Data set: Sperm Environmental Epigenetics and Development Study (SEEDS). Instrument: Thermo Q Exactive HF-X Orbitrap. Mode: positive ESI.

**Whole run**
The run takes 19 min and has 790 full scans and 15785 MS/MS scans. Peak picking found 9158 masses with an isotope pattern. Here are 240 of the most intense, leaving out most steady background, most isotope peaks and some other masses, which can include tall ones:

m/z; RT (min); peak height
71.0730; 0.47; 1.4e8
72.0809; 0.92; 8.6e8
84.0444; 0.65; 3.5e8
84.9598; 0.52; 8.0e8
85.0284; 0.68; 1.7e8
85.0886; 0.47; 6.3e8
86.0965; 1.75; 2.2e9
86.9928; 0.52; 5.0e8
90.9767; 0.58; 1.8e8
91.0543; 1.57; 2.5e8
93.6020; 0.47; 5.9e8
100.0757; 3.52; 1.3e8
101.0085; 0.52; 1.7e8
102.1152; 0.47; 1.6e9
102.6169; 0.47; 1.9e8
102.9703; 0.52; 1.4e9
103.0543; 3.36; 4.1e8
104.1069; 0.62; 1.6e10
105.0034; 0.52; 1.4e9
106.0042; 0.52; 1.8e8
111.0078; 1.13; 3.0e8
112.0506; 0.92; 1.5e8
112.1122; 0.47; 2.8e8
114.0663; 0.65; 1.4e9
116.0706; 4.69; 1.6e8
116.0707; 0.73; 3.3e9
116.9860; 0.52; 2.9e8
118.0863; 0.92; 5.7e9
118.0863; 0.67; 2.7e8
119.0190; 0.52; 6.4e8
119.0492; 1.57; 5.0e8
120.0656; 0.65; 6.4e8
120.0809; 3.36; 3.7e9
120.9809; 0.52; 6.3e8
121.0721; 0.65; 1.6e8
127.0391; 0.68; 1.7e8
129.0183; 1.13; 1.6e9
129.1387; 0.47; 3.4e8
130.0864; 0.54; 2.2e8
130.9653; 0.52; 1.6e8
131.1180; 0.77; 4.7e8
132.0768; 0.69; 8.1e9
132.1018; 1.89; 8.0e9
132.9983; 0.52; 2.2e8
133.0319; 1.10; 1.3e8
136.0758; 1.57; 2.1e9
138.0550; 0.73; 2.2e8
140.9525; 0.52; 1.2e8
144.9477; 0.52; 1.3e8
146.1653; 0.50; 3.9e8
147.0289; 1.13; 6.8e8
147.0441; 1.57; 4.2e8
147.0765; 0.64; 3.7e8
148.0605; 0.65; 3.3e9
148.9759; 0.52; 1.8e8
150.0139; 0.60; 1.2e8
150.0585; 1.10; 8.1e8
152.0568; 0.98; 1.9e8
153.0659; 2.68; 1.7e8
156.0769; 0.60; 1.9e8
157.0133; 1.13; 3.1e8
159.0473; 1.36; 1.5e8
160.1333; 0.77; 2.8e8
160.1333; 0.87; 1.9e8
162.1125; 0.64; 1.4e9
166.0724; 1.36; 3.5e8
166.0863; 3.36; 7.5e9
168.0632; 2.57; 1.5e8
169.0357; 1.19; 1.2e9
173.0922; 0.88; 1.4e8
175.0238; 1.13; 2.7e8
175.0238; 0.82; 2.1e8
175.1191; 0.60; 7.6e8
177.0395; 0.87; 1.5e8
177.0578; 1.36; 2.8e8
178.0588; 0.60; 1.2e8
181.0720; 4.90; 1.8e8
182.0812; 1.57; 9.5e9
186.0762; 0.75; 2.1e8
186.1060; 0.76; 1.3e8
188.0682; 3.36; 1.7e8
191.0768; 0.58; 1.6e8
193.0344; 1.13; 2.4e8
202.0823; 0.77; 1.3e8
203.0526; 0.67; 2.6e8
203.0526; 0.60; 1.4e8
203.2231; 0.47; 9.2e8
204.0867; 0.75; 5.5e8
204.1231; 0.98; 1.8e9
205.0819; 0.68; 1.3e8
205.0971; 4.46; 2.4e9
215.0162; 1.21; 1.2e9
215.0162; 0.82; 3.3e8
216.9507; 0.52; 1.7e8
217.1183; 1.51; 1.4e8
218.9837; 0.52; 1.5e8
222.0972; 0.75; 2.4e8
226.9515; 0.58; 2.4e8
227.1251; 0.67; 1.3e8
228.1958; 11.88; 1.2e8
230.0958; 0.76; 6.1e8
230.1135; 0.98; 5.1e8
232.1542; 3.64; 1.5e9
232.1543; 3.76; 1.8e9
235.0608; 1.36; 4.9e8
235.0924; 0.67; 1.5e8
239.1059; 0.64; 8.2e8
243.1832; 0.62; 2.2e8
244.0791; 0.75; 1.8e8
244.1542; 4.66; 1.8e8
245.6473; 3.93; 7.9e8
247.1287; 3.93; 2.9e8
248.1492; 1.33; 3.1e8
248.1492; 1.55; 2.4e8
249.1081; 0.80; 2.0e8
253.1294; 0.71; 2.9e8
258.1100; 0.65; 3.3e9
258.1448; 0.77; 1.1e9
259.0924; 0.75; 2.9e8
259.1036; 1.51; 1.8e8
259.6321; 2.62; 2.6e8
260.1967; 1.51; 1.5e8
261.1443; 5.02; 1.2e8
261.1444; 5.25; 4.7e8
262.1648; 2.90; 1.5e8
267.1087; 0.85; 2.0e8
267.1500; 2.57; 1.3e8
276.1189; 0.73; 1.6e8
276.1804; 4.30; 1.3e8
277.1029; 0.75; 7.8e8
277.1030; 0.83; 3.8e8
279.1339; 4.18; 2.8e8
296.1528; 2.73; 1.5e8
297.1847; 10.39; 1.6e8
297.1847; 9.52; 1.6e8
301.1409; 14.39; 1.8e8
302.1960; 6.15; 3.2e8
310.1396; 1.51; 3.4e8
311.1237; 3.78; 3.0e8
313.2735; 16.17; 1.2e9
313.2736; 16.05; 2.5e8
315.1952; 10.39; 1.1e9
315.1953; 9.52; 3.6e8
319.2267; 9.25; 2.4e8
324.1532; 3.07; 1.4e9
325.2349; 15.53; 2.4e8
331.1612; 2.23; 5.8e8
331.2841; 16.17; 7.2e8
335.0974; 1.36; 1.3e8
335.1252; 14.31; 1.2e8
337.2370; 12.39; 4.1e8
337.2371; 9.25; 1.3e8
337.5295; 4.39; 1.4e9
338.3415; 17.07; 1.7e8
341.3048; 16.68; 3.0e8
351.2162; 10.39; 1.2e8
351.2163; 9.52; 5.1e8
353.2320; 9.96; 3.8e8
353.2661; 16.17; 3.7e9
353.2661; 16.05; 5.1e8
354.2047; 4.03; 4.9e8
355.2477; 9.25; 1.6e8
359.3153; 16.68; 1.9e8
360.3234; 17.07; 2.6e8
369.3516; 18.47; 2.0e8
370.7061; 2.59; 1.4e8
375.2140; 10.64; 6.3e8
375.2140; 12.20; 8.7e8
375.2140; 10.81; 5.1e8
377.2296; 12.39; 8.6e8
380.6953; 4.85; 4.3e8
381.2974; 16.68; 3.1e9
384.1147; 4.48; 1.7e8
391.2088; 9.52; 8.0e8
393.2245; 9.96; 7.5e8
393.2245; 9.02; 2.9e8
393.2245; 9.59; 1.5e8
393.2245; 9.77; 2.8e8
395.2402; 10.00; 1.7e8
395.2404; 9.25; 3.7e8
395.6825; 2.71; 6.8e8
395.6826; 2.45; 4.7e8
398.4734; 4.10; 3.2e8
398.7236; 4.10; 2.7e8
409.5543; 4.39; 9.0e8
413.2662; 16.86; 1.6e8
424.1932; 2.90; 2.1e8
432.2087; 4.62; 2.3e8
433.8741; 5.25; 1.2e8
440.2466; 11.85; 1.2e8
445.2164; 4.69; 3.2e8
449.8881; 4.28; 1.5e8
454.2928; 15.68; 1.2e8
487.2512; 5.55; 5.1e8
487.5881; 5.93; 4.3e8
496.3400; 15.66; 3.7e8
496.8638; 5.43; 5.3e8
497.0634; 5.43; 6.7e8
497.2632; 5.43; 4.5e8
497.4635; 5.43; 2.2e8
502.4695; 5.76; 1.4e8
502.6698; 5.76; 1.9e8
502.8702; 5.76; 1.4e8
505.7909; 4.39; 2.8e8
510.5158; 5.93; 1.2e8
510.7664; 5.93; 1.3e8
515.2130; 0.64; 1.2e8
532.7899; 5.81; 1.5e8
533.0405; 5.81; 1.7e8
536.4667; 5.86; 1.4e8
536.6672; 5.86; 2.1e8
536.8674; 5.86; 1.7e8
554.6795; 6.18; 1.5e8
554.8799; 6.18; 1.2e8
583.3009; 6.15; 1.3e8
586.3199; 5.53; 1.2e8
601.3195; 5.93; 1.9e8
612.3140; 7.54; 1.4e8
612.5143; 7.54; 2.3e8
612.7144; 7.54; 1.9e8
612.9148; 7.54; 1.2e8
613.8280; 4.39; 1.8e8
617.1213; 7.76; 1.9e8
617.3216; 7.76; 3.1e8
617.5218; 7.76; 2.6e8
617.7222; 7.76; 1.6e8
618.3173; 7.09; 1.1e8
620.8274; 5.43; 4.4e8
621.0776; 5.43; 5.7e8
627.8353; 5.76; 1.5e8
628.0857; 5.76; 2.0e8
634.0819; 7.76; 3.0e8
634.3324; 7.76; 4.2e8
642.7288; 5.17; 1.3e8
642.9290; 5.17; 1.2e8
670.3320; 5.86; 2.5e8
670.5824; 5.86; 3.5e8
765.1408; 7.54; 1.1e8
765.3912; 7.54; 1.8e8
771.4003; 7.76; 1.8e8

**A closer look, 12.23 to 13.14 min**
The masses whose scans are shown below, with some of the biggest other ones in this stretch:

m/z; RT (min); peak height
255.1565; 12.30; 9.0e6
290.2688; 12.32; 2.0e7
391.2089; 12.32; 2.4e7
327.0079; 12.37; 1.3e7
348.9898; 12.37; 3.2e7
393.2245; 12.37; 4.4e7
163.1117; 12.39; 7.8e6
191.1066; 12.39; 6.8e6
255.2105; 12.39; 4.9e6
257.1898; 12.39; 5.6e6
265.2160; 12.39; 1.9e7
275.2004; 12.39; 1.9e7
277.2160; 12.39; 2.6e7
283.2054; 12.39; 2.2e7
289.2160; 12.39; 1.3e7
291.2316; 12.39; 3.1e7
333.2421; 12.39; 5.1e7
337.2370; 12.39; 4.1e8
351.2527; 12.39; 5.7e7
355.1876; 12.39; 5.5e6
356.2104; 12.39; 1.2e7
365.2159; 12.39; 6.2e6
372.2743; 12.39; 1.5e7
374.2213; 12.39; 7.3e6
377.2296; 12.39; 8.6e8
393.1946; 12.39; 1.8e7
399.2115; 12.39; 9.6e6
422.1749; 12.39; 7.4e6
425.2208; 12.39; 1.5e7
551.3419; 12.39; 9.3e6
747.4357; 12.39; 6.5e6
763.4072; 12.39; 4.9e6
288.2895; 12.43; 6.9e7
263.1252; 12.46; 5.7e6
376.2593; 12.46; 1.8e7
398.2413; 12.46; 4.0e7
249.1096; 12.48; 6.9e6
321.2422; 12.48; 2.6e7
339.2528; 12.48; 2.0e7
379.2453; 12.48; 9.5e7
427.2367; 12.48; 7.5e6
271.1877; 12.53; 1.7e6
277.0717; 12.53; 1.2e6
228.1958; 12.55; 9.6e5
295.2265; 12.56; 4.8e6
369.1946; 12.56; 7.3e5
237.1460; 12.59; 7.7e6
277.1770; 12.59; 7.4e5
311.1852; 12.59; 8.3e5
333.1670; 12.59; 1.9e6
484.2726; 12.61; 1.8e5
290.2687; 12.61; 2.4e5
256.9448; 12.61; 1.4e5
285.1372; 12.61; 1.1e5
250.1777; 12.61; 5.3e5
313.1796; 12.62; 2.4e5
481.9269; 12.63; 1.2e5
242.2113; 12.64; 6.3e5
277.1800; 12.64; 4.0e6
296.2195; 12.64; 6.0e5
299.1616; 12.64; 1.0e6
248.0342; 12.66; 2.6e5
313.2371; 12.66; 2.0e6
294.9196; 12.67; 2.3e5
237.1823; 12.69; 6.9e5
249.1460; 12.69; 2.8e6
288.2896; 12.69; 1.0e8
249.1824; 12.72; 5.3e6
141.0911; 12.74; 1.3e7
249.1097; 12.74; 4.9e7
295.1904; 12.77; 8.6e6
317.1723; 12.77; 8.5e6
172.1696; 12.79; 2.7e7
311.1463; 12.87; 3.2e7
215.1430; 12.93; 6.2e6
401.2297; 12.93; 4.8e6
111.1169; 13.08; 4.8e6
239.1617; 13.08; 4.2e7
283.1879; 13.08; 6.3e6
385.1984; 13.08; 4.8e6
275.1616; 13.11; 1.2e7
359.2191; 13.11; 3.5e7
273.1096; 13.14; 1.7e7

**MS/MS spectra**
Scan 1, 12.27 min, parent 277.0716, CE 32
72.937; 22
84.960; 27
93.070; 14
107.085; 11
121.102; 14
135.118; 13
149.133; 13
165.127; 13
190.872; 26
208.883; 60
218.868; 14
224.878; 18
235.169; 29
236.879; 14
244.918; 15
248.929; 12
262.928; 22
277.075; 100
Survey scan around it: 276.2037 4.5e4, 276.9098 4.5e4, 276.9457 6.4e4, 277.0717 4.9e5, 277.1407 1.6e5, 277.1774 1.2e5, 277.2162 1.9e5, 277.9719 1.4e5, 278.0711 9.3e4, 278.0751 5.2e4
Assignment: Likely inorganic or metal-containing ion. This scan alone may not settle the call. Confidence 0.78. The spectrum may be mixed.

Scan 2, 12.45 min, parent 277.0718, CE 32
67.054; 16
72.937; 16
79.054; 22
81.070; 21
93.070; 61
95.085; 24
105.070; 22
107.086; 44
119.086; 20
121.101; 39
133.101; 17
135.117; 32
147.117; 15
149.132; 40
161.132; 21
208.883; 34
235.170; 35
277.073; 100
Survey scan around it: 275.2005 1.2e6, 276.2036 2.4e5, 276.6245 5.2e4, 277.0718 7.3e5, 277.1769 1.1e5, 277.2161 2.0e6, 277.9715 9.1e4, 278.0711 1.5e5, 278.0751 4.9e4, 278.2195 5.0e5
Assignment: Likely inorganic or metal-containing ion. This scan alone may not settle the call. Confidence 0.78. The spectrum may be mixed.

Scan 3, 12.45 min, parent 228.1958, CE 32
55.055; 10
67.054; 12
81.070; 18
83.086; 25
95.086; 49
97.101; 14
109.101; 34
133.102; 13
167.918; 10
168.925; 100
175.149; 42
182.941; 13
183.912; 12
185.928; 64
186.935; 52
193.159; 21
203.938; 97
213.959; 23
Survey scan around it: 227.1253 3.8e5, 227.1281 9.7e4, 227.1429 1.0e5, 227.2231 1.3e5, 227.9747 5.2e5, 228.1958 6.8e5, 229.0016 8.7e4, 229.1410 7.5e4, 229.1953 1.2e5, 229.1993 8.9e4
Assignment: Composition C13H26NO2+; not identified further. Some main peaks are unassigned, so the spectrum may be mixed.

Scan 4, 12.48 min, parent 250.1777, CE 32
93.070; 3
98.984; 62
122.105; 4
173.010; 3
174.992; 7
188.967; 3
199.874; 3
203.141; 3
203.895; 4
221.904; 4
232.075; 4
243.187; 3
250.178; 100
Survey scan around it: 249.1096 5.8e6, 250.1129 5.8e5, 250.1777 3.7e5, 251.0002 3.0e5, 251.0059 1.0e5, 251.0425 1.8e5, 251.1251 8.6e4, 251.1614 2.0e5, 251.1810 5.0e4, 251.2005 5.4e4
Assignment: Composition C13H25NNaO2+; not identified further. This ion alone may not settle the call. The spectrum may be mixed.

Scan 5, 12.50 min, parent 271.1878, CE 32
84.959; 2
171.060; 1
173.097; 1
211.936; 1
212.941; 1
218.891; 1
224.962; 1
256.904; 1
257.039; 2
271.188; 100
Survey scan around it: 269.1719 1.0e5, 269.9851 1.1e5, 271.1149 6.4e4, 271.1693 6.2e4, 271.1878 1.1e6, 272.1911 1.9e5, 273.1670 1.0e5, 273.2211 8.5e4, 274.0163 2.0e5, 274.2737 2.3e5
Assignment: Best ion formula, uncertain: C19H25O+. What was isolated is the M+2 isotope of that ion.

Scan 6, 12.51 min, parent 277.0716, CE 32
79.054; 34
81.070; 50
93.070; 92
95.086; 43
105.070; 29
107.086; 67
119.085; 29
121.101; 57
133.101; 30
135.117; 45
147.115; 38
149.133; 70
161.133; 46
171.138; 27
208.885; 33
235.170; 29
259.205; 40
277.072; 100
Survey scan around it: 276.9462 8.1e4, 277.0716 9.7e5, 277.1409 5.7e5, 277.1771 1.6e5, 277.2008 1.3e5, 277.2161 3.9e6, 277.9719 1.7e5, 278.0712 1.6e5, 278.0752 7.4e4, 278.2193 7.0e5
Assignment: Likely inorganic or metal-containing ion. This scan alone may not settle the call. Confidence 0.78. The spectrum may be mixed.

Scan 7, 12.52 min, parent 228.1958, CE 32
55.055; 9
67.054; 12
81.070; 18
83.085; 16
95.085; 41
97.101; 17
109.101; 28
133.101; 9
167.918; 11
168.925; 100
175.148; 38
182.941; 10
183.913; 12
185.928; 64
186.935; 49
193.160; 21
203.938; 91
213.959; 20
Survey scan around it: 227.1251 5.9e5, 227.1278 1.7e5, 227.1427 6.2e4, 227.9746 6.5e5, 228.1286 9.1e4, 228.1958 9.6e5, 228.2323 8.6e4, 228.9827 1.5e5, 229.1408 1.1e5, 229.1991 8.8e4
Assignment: Best ion formula, uncertain: C13H26NO2+. Some main peaks are unassigned, so the spectrum may be mixed.

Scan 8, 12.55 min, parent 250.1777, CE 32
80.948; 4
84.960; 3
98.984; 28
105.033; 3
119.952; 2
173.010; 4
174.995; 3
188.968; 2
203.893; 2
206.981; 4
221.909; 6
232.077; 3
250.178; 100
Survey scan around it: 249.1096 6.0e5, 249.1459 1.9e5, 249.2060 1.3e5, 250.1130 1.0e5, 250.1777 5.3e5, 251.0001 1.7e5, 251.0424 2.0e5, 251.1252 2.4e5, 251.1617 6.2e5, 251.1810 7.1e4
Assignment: Composition C13H25NNaO2+; not identified further. This ion alone may not settle the call.

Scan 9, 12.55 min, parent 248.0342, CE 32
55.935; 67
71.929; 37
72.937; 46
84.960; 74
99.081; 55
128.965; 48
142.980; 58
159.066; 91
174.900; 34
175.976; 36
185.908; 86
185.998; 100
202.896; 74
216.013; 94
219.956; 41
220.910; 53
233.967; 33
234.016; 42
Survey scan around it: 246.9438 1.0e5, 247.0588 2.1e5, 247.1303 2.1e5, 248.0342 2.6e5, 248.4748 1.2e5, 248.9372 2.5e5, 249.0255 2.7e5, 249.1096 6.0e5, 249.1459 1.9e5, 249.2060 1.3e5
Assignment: Likely inorganic or metal-containing ion. Confidence 0.80.

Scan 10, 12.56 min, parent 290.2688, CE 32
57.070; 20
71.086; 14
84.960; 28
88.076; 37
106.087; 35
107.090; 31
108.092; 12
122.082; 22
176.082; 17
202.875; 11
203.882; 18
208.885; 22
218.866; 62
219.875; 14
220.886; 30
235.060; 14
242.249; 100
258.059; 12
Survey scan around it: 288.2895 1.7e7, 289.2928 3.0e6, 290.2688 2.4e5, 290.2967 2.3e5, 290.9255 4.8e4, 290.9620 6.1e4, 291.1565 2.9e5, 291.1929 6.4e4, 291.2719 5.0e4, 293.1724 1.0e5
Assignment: Composition C16H36NO3+; not identified further. This scan alone may not settle the call. The spectrum may be mixed.

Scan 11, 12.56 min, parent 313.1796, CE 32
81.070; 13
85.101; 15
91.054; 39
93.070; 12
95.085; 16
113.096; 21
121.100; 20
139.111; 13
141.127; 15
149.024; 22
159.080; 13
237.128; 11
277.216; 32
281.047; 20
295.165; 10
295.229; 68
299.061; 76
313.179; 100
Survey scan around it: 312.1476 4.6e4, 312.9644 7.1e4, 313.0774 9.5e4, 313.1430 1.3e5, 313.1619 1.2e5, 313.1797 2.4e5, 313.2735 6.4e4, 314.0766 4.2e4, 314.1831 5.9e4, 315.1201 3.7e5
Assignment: Best ion formula, uncertain: C20H25O3+. Confidence 0.63. The spectrum may be mixed.
Fragment ions:
  313.179 precursor
  237.128 C17H17O+ (loss of C3H8O2)
  159.080 C11H11O+ (loss of C9H14O2)
  149.024 C8H5O3+ (loss of C12H20)
  141.127 C9H17O+ (loss of C11H8O2)
  139.111 C9H15O+ (loss of C11H10O2)
  121.100 C9H13+ (loss of C11H12O3)
  113.096 C7H13O+
  95.085 C7H11+
  93.070 C7H9+
  91.054 C7H7+
  85.101 C6H13+
  81.070 C6H9+

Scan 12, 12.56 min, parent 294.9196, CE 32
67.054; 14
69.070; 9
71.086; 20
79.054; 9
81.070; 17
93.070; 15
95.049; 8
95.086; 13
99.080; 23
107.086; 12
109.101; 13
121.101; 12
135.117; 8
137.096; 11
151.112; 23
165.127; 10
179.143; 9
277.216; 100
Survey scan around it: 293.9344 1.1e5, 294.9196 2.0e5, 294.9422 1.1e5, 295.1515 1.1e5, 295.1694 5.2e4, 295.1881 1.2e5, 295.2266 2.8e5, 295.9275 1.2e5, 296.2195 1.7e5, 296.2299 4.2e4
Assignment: Likely inorganic or metal-containing ion. This scan alone may not settle the call. Confidence 0.78. The spectrum may be mixed.

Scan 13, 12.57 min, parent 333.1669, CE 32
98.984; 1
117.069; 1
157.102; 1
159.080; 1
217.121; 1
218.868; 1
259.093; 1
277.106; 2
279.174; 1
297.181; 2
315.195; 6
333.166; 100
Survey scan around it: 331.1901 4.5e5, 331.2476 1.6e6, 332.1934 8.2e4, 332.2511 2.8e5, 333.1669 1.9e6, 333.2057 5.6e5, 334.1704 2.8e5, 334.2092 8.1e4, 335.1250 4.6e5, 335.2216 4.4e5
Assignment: Best ion formula, uncertain: C17H26NaO5+.

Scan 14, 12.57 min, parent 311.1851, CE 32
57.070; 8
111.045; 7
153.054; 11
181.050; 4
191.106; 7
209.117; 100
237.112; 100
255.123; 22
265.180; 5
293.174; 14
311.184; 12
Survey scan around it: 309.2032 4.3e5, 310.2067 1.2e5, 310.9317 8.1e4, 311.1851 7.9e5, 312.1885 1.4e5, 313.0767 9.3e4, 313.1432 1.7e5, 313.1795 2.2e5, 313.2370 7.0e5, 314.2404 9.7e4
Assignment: C17H27O5+; most likely C17H26O5 as [M+H]+. No structure assigned. Confidence 0.83.
Fragment ions:
  311.184 precursor
  293.174 C17H25O4+ (loss of H2O)
  265.180 C16H25O3+ (loss of CH2O2)
  255.123 C13H19O5+ (loss of C4H8)
  237.112 C13H17O4+ (loss of C4H10O)
  209.117 C12H17O3+ (loss of C5H10O2)
  191.106 C12H15O2+ (loss of C5H12O3)
  181.050 C9H9O4+ (loss of C8H18O)
  153.054 C8H9O3+ (loss of C9H18O2)
  111.045 C6H7O2+
  57.070 C4H9+

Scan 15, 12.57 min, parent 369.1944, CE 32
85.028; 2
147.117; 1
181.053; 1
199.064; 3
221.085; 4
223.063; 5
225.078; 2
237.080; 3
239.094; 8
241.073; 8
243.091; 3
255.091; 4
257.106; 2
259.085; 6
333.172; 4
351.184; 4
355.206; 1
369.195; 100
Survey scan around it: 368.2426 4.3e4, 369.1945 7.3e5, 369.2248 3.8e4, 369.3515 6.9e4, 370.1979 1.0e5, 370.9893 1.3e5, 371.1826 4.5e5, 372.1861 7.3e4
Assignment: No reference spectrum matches. No formula scored well. Neutral losses: H2O to 351.184. By mass alone: 147.117 C11H15+, 85.028 C4H5O2+.

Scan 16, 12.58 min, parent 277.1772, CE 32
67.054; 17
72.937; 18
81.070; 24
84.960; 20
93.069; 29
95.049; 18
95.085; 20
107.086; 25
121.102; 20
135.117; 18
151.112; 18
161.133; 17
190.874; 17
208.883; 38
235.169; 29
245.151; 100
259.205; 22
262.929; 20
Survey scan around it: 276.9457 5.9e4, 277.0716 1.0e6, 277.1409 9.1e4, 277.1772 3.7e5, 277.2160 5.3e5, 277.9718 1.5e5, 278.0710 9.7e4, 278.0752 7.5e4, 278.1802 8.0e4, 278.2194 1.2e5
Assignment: Likely inorganic or metal-containing ion. This scan alone may not settle the call. Confidence 0.78. The spectrum may be mixed.

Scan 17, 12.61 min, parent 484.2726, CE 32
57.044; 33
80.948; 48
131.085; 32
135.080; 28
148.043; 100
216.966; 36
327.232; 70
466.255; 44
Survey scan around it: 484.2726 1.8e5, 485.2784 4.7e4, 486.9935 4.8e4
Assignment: Best ion formula, uncertain: C25H42NO6S+. This ion alone may not settle the call. Confidence 0.69.
Fragment ions:
  327.232 C22H31O2+
  148.043 C5H10NO2S+
  135.080 C9H11O+
  131.085 C10H11+

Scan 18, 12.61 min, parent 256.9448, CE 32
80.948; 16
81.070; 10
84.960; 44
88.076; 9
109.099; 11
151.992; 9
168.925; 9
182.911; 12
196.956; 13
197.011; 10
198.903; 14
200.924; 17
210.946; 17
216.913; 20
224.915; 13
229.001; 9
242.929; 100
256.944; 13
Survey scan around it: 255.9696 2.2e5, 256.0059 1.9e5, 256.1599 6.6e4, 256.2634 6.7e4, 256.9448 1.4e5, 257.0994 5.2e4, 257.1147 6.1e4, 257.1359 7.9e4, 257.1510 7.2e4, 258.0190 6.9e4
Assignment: Likely inorganic or metal-containing ion. Confidence 0.80. The spectrum may be mixed.

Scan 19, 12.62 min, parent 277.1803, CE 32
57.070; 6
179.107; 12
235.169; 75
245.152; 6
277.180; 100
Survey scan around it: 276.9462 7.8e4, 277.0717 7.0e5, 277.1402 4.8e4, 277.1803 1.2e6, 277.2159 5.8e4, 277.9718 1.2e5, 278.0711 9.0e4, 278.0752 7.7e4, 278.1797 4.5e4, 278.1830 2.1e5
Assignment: Tentatively (2,6-ditert-butyl-4-formylphenyl) acetate, CC(=O)Oc1c(C(C)(C)C)cc(C=O)cc1C(C)(C)C or a related isomer (C17H24O3, [M+H]+). Confidence 0.50.
Chance of each structure for C17H24O3 [M+H]+:
  0.21 (2,6-ditert-butyl-4-formylphenyl) acetate, CC(=O)Oc1c(C(C)(C)C)cc(C=O)cc1C(C)(C)C
  0.05 (2,4-ditert-butyl-6-formylphenyl) acetate, CC(=O)Oc1c(C=O)cc(C(C)(C)C)cc1C(C)(C)C
  0.03 (3,6-ditert-butyl-2-formylphenyl) acetate, CC(=O)Oc1c(C(C)(C)C)ccc(C(C)(C)C)c1C=O
  0.03 CC(=O)OC=C1C=C(C(C)(C)C)C(=O)C(C(C)(C)C)=C1
  0.68 other
Fragment ions:
  277.180 precursor
  235.169 C15H23O2+ (loss of C2H2O)
  179.107 C11H15O2+ (loss of C6H10O)
  57.070 C4H9+

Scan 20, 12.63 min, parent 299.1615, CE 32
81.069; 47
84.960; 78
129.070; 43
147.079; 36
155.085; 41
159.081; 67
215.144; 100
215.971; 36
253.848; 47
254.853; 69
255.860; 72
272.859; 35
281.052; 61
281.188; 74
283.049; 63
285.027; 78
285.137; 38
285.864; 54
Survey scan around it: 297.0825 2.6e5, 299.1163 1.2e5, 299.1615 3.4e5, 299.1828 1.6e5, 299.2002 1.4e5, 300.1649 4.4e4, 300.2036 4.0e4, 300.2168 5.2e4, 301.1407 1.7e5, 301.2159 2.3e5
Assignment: Comes out with scan 19, and together they fit one molecule, C17H24O3, as [M+H]+ there and [M+Na]+ here. That would make the ion C17H24NaO3+.

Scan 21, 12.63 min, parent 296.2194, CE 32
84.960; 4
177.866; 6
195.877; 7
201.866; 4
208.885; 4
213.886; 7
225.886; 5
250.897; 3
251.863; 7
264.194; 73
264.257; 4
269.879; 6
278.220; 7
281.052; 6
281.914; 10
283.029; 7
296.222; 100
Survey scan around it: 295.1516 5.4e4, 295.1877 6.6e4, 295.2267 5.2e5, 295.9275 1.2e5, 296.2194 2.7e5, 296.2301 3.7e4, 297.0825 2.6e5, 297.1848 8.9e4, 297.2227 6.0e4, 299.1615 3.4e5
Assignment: Likely inorganic or metal-containing ion. This scan alone may not settle the call. Confidence 0.78.

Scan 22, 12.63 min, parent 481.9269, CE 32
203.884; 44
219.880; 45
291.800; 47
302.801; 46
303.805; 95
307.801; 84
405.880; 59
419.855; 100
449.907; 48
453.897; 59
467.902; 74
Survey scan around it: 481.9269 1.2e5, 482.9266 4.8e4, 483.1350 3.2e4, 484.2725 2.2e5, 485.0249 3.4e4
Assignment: Likely inorganic or metal-containing ion. Confidence 0.80.

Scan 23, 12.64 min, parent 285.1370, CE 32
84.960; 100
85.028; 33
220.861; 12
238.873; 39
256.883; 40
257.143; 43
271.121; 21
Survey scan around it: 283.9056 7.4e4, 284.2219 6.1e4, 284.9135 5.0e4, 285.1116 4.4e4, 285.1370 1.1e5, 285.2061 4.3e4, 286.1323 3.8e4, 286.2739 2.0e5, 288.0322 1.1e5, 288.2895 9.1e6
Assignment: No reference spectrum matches. No formula scored well. Neutral losses: CO to 257.143. By mass alone: 85.028 C4H5O2+. The spectrum may be mixed.

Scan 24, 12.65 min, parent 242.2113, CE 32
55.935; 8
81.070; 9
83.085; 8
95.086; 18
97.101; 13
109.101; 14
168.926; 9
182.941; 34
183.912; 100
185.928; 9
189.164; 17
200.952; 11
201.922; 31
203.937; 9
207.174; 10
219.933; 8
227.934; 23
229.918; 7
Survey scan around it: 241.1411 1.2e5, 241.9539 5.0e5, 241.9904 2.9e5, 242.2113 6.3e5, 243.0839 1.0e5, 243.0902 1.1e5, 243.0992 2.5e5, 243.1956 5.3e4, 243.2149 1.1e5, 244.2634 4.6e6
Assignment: Best ion formula, uncertain: C14H28NO2+. This ion alone may not settle the call. Some main peaks are unassigned, so the spectrum may be mixed. The spectrum may be mixed.

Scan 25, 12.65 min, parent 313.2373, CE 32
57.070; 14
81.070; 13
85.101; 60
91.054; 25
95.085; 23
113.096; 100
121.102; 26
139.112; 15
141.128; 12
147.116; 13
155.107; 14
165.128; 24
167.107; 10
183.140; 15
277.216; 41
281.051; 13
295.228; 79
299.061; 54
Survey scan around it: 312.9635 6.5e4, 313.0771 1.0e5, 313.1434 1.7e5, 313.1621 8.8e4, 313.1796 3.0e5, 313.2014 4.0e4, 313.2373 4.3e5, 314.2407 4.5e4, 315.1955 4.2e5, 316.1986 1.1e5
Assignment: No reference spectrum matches. No formula scored well. Neutral losses: 2 H2O to 277.216. By mass alone: 167.107 C10H15O2+, 165.128 C11H17O+, 155.107 C9H15O2+, 141.128 C9H17O+, 139.112 C9H15O+, 121.102 C9H13+, 113.096 C7H13O+, 95.085 C7H11+, 91.054 C7H7+, 85.101 C6H13+, 81.070 C6H9+, 57.070 C4H9+. Often a marker: 91.054 (benzyl or tropylium); isomers are possible. The spectrum may be mixed.

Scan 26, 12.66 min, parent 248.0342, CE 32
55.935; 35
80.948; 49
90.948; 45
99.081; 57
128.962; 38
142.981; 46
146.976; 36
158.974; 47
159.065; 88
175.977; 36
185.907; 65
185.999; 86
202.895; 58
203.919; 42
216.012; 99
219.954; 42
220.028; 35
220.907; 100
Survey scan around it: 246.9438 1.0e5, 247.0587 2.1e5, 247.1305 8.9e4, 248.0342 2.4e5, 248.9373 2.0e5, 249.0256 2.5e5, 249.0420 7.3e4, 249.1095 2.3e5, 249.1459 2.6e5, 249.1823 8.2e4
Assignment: Likely inorganic or metal-containing ion. Confidence 0.80.

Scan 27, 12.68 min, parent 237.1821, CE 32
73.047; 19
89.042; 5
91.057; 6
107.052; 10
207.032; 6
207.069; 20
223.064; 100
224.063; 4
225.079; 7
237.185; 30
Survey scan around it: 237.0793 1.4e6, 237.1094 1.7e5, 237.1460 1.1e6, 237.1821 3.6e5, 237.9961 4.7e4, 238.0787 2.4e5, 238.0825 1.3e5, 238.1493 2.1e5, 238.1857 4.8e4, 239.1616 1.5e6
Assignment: Likely siloxane background ion. Confidence 0.95. The spectrum may be mixed.

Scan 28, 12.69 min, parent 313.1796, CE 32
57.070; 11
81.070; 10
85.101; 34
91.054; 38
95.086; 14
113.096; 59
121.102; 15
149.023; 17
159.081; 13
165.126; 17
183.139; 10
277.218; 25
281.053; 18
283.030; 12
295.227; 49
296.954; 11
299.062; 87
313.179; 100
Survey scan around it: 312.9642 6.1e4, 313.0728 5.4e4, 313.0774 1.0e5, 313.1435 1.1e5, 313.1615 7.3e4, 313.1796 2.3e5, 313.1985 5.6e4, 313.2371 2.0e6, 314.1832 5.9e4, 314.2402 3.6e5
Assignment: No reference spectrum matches. No formula scored well. By mass alone: 121.102 C9H13+, 113.096 C7H13O+, 95.086 C7H11+, 91.054 C7H7+, 85.101 C6H13+, 81.070 C6H9+, 57.070 C4H9+. Often a marker: 91.054 (benzyl or tropylium); isomers are possible. The spectrum may be mixed.

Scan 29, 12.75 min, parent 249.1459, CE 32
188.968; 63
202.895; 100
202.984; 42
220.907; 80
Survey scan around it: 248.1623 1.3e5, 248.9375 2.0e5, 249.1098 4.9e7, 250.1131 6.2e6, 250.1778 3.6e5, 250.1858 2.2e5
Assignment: Best ion formula, uncertain: C13H22NaO3+. This ion alone may not settle the call. The spectrum may be mixed.

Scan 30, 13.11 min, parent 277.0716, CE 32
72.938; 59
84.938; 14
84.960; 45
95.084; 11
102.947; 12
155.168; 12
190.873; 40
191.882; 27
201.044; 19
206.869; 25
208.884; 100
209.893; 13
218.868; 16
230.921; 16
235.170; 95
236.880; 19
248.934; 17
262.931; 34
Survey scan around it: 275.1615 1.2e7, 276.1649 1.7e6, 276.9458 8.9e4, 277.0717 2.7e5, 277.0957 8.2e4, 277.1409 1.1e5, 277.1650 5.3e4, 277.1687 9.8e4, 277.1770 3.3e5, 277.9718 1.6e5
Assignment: Likely inorganic or metal-containing ion. Confidence 0.80. The spectrum may be mixed.

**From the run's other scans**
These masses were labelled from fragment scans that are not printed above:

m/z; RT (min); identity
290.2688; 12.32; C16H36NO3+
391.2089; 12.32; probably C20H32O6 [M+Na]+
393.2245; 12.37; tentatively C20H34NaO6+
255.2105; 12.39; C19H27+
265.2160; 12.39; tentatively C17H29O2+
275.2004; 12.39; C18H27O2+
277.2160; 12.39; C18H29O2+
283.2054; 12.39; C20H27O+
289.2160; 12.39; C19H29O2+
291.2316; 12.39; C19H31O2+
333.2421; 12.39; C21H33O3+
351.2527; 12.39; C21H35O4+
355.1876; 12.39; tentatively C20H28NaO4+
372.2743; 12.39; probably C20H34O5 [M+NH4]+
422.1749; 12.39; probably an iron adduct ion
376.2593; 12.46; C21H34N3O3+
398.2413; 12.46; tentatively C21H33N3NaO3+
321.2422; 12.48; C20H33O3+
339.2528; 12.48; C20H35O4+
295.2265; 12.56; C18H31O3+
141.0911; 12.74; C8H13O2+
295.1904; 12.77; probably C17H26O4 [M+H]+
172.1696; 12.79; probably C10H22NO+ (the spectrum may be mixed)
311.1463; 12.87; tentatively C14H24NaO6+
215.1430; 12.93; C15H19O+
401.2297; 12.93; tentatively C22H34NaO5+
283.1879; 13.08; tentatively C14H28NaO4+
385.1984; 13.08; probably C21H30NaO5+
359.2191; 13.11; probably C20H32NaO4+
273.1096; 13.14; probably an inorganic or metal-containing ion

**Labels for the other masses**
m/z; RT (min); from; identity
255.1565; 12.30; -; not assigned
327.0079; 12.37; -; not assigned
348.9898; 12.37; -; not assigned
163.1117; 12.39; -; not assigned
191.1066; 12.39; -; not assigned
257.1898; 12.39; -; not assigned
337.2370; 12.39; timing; probably [M+H-H2O]+ of the molecule that gives 372.2743 (C20H34O5)
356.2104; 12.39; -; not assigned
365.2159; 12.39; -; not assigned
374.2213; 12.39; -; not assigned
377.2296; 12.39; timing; probably [M+Na]+ of the molecule that gives 372.2743 (C20H34O5)
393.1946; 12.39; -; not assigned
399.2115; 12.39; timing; probably [M+2Na-H]+ of the molecule that gives 372.2743 (C20H34O5)
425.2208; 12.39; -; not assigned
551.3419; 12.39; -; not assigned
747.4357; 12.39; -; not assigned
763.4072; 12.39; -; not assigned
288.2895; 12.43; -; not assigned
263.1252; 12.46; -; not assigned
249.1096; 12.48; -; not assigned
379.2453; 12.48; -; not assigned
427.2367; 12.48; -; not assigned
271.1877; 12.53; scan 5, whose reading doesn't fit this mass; not assigned
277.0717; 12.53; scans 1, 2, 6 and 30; probably an inorganic or metal-containing ion
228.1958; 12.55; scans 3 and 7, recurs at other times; probably C13H26NO2+ (the spectrum may be mixed) (perhaps background, or a peak's tail)
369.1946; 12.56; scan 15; not assigned
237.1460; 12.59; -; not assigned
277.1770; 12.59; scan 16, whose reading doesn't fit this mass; not assigned
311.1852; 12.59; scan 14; probably C17H26O5 [M+H]+
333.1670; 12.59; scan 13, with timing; probably [M+Na]+ of the molecule that gives 311.1852 (C17H26O5)
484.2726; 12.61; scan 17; tentatively C25H42NO6S+
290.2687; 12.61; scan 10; probably C16H36NO3+ (the spectrum may be mixed)
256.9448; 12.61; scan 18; probably an inorganic or metal-containing ion
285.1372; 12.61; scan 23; not assigned
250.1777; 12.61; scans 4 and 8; probably C13H25NNaO2+ (the spectrum may be mixed)
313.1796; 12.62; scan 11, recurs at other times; tentatively C20H25O3+ (the spectrum may be mixed) (perhaps background, or a peak's tail)
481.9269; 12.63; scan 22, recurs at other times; probably an inorganic or metal-containing ion (perhaps background, or a peak's tail)
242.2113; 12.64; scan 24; tentatively C14H28NO2+ (the spectrum may be mixed)
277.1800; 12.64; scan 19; tentatively (2,6-ditert-butyl-4-formylphenyl) acetate or an isomer, C17H24O3 [M+H]+, usually a lab contaminant
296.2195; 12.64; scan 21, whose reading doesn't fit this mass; not assigned
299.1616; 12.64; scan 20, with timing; probably [M+Na]+ of the molecule that gives 277.1800 (tentatively (2,6-ditert-butyl-4-formylphenyl) acetate or an isomer), usually a lab contaminant
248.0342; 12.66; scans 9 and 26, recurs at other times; probably an inorganic or metal-containing ion (perhaps background, or a peak's tail)
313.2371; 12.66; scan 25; not assigned
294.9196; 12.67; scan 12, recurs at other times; probably an inorganic or metal-containing ion (perhaps background, or a peak's tail)
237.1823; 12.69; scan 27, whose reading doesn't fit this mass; not assigned
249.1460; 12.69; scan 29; tentatively C13H22NaO3+ (the spectrum may be mixed)
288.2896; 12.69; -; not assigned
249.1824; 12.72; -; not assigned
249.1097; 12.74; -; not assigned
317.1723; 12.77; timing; probably [M+Na]+ of the molecule that gives 295.1904 (C17H26O4)
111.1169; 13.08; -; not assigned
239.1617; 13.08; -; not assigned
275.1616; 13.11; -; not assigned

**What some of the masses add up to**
- At 12.39 min, 4 masses probably come from one molecule, C20H34O5: 372.2743 [M+NH4]+, 377.2296 [M+Na]+, 337.2370 [M+H-H2O]+ and 399.2115 [M+2Na-H]+.
- At 12.59 min, 2 masses probably come from one molecule, C17H26O5: 311.1852 [M+H]+ and 333.1670 [M+Na]+.
- At 12.64 min, 2 masses probably come from one molecule, tentatively (2,6-ditert-butyl-4-formylphenyl) acetate or an isomer (C17H24O3), usually a lab contaminant: 277.1800 [M+H]+ and 299.1616 [M+Na]+.
- At 12.77 min, 2 masses probably come from one molecule, C17H26O4: 295.1904 [M+H]+ and 317.1723 [M+Na]+.